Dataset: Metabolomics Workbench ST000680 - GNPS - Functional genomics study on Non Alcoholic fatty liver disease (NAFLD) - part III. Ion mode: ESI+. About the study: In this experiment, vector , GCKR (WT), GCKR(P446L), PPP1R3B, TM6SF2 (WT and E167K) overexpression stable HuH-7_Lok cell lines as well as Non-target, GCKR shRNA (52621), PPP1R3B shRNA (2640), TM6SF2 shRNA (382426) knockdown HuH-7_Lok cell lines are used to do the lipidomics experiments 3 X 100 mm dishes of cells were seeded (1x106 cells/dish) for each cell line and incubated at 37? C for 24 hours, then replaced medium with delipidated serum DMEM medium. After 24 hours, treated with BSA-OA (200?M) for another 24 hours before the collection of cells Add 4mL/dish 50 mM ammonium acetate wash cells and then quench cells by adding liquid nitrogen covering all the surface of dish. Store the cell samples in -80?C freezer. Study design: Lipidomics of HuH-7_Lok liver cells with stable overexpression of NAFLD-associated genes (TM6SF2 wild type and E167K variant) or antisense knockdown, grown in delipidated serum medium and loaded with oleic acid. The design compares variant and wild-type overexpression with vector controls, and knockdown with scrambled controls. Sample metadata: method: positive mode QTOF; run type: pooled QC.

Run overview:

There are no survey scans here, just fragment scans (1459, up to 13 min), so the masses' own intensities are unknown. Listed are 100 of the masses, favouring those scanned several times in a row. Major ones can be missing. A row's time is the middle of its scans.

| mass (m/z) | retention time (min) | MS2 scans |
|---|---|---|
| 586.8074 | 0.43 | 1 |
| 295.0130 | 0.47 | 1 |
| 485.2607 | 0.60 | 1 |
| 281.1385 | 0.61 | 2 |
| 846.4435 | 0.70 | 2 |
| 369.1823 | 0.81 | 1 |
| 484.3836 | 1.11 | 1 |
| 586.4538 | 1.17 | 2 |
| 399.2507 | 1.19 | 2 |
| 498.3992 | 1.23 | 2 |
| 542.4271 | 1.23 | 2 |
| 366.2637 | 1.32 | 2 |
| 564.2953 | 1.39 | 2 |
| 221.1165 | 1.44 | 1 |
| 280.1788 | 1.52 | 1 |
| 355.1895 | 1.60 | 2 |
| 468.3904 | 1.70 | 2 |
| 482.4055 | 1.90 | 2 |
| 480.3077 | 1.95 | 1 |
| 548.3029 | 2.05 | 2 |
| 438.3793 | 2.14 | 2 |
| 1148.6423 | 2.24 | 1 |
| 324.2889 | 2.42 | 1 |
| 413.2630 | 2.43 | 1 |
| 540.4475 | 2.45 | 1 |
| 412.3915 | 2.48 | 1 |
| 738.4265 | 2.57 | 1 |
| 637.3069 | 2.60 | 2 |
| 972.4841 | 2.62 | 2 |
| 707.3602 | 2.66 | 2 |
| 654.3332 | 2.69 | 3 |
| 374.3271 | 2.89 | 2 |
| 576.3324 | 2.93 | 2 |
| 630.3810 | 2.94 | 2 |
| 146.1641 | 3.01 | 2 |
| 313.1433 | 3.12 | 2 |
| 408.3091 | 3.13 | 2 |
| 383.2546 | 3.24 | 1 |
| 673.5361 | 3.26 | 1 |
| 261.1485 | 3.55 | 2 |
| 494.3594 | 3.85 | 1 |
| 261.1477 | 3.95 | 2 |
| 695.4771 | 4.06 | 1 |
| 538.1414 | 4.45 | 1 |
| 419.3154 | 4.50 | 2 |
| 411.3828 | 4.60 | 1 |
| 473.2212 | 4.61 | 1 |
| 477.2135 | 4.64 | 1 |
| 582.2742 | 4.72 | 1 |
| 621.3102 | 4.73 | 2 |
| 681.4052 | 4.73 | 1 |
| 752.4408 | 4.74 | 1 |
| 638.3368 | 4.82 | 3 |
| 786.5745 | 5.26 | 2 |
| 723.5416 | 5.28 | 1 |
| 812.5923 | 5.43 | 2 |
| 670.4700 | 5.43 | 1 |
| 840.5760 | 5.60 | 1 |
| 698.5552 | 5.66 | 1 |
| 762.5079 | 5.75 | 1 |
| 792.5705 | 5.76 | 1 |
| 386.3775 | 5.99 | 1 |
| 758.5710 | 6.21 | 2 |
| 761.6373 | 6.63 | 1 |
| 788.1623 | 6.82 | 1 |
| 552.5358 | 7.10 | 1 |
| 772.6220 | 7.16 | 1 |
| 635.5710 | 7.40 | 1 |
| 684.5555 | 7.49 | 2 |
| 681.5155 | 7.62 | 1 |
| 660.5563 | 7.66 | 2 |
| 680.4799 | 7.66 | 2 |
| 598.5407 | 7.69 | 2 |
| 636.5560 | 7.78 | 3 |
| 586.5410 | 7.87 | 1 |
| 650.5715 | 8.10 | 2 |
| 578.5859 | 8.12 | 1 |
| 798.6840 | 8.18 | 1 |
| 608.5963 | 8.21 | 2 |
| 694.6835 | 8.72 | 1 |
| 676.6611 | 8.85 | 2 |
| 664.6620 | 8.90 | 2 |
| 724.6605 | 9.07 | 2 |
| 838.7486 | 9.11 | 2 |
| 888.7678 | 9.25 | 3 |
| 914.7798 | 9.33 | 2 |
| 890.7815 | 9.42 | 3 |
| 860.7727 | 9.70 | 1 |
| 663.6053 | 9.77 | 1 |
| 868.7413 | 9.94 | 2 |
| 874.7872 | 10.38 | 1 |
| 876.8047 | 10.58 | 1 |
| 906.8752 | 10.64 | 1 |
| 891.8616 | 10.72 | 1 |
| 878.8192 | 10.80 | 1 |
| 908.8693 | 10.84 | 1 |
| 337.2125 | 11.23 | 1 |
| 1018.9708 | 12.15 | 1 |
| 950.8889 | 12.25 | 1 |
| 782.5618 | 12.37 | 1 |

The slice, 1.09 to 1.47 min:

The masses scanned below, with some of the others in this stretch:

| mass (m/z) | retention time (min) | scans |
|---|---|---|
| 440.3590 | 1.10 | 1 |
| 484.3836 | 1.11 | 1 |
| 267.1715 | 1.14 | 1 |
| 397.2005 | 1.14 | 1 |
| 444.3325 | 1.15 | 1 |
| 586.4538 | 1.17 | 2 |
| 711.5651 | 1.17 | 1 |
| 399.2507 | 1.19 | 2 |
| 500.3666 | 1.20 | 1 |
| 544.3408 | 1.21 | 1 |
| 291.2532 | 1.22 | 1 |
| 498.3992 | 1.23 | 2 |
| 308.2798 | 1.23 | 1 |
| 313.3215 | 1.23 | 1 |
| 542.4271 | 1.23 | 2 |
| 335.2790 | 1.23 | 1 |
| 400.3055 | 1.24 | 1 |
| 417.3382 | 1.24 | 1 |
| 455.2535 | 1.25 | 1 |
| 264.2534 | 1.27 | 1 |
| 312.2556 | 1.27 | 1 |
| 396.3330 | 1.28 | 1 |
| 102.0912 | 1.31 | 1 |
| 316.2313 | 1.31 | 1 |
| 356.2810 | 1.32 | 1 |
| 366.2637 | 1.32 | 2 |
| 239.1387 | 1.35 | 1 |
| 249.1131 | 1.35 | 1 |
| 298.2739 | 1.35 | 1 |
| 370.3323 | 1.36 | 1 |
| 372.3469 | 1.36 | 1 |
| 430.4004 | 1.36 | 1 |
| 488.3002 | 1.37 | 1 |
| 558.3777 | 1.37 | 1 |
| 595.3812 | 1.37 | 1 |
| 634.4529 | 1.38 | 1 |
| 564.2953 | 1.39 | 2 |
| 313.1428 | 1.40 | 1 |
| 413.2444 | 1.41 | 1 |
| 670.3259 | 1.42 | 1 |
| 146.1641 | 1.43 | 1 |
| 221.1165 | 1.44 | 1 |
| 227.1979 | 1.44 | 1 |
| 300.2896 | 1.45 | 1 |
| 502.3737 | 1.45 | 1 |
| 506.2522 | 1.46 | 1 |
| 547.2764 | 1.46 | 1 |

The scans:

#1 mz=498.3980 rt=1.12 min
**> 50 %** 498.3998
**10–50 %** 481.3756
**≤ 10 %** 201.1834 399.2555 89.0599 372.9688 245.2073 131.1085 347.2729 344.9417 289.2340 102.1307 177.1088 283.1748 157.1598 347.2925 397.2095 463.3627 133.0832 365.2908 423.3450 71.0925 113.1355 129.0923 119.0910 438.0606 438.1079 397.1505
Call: Small ions: 157.1598 C10H21O+, 89.0599 C4H9O2+.

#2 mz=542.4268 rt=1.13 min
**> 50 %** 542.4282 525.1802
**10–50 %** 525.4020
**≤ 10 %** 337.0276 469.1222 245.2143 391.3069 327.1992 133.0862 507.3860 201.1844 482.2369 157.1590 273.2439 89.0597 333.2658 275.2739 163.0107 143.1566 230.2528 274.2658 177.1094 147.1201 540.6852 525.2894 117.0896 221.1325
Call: C27H60NO9+; most likely C27H56O9 as [M+NH4]+. No structure assigned.

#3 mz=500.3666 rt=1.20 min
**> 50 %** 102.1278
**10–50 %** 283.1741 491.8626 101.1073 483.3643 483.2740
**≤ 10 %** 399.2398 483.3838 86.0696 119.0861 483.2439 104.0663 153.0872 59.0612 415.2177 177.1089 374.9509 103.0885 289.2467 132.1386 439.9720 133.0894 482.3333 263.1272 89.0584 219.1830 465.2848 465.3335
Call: Small ions: 119.0861 C9H11+, 102.1278 C6H16N+, 101.1073 C5H13N2+, 59.0612 C2H7N2+.

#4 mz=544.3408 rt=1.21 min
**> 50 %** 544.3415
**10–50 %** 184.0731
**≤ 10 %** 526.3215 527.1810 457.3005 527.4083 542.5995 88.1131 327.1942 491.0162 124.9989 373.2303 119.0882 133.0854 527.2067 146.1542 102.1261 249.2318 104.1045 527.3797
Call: C28H51NO7P+; most likely C28H50NO7P as [M+H]+. No structure assigned. This scan alone may not settle the call. (p = 0.93).
Peak assignments: 544.3415 precursor; 184.0731 C5H15NO4P+

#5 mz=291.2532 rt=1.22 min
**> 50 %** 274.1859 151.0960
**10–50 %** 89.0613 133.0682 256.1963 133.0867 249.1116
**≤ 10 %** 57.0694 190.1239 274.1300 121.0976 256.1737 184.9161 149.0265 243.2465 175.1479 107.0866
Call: Small ions: 133.0867 C6H13O3+, 57.0694 C4H9+.

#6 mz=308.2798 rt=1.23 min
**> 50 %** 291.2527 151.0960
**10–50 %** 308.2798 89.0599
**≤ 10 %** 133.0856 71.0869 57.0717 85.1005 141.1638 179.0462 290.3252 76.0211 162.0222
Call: Ion formula probably C16H38NO4+. (p = 0.69).
Peak assignments: 308.2798 precursor; 291.2527 C16H35O4+; 151.0960 C6H15O4+
Possible structures for C16H34O4 [M+NH4]+ (probability): 2-[2-(2-decoxyethoxy)ethoxy]ethanol, CCCCCCCCCCOCCOCCOCCO 0.20; 2-[2-[2-(3-methylnonoxy)ethoxy]ethoxy]ethanol, CCCCCCC(C)CCOCCOCCOCCO 0.04; 2-[2-[2-(8-methylnonoxy)ethoxy]ethoxy]ethanol, CC(C)CCCCCCCOCCOCCOCCO 0.04; 2-[2-[2-(2-methylnonoxy)ethoxy]ethoxy]ethanol, CCCCCCCC(C)COCCOCCOCCO 0.03; something else 0.69

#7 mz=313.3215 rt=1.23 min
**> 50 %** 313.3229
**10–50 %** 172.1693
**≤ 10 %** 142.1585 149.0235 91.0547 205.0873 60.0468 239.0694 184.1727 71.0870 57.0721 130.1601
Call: C19H41N2O+; most likely C19H40N2O as [M+H]+. No structure assigned. (p = 0.89).
Peak assignments: 313.3229 precursor; 172.1693 C10H22NO+; 142.1585 C9H20N+; 91.0547 C7H7+

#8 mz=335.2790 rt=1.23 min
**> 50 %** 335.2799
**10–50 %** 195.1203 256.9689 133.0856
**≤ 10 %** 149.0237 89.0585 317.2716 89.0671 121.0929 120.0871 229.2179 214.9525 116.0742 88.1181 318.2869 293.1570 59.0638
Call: The ion is C18H39O5+. This scan alone may not settle the call.

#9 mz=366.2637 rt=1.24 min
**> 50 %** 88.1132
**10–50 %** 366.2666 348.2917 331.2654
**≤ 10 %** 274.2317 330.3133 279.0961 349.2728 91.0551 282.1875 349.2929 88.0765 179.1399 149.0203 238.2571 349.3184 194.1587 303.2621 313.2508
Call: Small ions: 88.1132 C5H14N+. Tentative formulas, best first: C21H36NO4+, score 0.33.

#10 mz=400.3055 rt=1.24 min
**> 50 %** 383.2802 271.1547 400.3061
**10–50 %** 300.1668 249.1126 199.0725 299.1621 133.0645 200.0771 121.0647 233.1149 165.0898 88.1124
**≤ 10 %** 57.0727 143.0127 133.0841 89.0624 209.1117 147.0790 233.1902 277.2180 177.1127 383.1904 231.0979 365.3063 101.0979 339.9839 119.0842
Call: [M+NH4]+ of C22H38O5; best candidate, uncertain: Triton X-45(n=4), CC(C)(C)CC(C)(C)c1ccc(OCCOCCOCCOCCO)cc1. (p = 0.54).
Peak assignments: 400.3061 precursor; 383.2802 C22H39O5+; 271.1547 C14H23O5+; 133.0645 C9H9O+; 121.0647 C8H9O+
Possible structures for C22H38O5 [M+NH4]+ (probability): Triton X-45(n=4), CC(C)(C)CC(C)(C)c1ccc(OCCOCCOCCOCCO)cc1 0.54; CCCCCC(C)(C)c1ccc(OCCOCCOCCOCCO)cc1 0.03; something else 0.43

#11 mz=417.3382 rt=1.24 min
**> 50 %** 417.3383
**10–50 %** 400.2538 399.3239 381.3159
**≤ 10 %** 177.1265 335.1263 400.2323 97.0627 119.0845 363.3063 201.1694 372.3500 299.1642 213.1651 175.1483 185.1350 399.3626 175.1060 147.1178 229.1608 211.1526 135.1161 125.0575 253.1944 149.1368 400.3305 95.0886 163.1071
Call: The ion is C27H45O3+. (p = 0.92). Likely class: Steroids and steroid derivatives.
Peak assignments: 417.3383 precursor; 399.3239 C27H43O2+; 381.3159 C27H41O+; 363.3063 C27H39+; 213.1651 C16H21+; 177.1265 C12H17O+; 175.1483 C13H19+; 147.1178 C11H15+; 135.1161 C10H15+; 119.0845 C9H11+

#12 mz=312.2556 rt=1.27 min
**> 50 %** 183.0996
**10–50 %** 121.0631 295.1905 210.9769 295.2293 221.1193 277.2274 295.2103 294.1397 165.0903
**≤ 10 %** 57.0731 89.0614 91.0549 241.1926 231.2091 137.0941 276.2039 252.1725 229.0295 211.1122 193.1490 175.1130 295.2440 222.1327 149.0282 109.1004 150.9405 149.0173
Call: Neutral losses: NH3 to 295.2293. Small ions: 91.0549 C7H7+.

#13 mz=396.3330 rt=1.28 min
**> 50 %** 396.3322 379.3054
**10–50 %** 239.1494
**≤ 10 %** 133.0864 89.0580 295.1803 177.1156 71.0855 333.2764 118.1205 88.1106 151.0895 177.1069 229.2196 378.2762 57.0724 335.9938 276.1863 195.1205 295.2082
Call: C20H46NO6+; most likely C20H42O6 as [M+NH4]+. No structure assigned. This scan alone may not settle the call. (p = 0.76).
Peak assignments: 396.3322 precursor; 379.3054 C20H43O6+; 239.1494 C10H23O6+; 133.0864 C6H13O3+; 71.0855 C5H11+
Possible structures for C20H42O6 [M+NH4]+ (probability): 2-[2-[2-[2-(2-decoxyethoxy)ethoxy]ethoxy]ethoxy]ethanol, CCCCCCCCCCOCCOCCOCCOCCOCCO 0.43; something else 0.57

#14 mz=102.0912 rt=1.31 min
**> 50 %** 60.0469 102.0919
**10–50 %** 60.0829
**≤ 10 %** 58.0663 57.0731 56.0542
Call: Ion formula probably C5H12NO+.

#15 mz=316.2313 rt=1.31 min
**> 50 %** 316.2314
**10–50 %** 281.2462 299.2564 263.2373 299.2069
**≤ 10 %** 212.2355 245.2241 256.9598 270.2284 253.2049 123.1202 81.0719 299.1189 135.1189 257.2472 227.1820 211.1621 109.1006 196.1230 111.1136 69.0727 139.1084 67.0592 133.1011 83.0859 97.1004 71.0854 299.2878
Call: Ion formula probably C17H34NO2S+. This scan alone may not settle the call.

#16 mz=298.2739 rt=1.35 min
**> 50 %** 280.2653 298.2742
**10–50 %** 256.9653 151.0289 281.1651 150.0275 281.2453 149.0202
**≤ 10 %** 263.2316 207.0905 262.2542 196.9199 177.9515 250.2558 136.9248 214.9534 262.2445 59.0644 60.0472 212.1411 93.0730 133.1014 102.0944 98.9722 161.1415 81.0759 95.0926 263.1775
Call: Tentative formulas, best first: C18H36NO2+, score 0.64. If right, neutral C18H35NO2, [M+H]+. If C18H36NO2+: assigned ions: 280.2653 C18H34NO+, 262.2542 C18H32N+.

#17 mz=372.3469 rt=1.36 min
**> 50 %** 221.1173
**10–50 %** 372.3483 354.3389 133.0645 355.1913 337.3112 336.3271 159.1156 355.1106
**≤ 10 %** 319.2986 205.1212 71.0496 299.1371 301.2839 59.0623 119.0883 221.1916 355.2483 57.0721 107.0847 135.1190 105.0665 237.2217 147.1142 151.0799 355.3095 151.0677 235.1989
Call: Ion formula probably C22H46NO3+. This scan alone may not settle the call.

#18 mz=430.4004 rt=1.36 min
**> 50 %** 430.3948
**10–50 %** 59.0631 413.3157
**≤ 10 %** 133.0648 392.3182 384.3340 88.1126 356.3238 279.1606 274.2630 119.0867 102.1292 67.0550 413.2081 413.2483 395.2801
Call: Small ions: 119.0867 C9H11+, 88.1126 C5H14N+.

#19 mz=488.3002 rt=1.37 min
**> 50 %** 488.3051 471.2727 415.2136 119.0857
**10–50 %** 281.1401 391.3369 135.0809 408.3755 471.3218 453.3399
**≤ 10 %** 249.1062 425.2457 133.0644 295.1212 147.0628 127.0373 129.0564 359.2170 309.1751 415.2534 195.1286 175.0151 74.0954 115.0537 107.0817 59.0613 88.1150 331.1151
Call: Neutral losses: NH3 to 471.2727. Small ions: 119.0857 C9H11+.

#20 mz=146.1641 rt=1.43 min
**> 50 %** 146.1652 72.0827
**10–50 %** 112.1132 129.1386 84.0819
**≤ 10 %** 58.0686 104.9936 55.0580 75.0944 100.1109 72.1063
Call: Neutral losses: NH3 to 129.1386. Small ions: 129.1386 C7H17N2+.

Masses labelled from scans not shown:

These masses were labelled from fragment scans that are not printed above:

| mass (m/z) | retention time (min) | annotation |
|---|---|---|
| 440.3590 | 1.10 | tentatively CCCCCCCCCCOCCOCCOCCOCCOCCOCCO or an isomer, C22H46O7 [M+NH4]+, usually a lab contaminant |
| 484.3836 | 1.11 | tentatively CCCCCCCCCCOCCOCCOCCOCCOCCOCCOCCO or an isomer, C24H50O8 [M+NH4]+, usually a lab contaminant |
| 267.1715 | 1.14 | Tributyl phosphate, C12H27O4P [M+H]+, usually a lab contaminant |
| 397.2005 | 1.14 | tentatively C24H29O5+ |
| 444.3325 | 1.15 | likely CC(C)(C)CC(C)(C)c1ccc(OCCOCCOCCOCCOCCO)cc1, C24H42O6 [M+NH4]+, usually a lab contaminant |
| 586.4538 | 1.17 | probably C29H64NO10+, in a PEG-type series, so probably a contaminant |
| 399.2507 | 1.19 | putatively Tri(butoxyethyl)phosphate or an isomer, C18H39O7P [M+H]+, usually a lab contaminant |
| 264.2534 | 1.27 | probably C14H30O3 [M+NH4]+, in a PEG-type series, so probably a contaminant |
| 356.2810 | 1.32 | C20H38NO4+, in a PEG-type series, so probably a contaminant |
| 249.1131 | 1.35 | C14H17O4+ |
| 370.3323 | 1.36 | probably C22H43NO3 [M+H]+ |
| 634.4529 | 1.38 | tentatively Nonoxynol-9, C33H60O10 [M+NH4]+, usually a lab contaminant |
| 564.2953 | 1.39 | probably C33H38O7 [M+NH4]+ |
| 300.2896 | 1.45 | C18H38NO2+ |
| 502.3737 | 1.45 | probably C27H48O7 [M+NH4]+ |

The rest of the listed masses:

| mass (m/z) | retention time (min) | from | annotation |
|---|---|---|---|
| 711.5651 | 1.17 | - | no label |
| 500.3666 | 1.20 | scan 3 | no label |
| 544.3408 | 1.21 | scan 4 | probably C28H50NO7P [M+H]+ |
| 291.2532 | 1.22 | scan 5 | no label |
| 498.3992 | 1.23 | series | likely a PEG-type polymer or detergent, one of a series 44.026 Da apart in neutral mass |
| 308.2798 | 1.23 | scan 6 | tentatively C16H38NO4+, in a PEG-type series, so probably a contaminant |
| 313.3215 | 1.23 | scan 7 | probably C19H40N2O [M+H]+ |
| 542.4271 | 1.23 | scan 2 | probably C27H56O9 [M+NH4]+, in a PEG-type series, so probably a contaminant |
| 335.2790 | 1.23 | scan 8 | probably C18H39O5+ |
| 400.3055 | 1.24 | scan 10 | tentatively Triton X-45(n=4), C22H38O5 [M+NH4]+, usually a lab contaminant |
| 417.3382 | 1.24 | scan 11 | C27H45O3+ |
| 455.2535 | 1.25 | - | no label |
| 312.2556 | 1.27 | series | likely a PEG-type polymer or detergent, one of a series 44.026 Da apart in neutral mass |
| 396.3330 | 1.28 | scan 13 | probably C20H42O6 [M+NH4]+, in a PEG-type series, so probably a contaminant |
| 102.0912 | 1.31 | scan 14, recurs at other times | tentatively C5H12NO+ (perhaps background, or a peak's tail) |
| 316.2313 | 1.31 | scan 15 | tentatively C17H34NO2S+ |
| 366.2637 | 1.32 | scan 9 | no label |
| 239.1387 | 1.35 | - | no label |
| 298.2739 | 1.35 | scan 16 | no label |
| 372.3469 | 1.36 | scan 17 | tentatively C22H46NO3+ |
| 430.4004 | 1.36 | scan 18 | no label |
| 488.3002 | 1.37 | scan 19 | no label |
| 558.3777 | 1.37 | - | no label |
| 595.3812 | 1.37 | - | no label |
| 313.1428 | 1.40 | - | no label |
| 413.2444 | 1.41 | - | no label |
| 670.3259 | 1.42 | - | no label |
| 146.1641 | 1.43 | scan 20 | no label |
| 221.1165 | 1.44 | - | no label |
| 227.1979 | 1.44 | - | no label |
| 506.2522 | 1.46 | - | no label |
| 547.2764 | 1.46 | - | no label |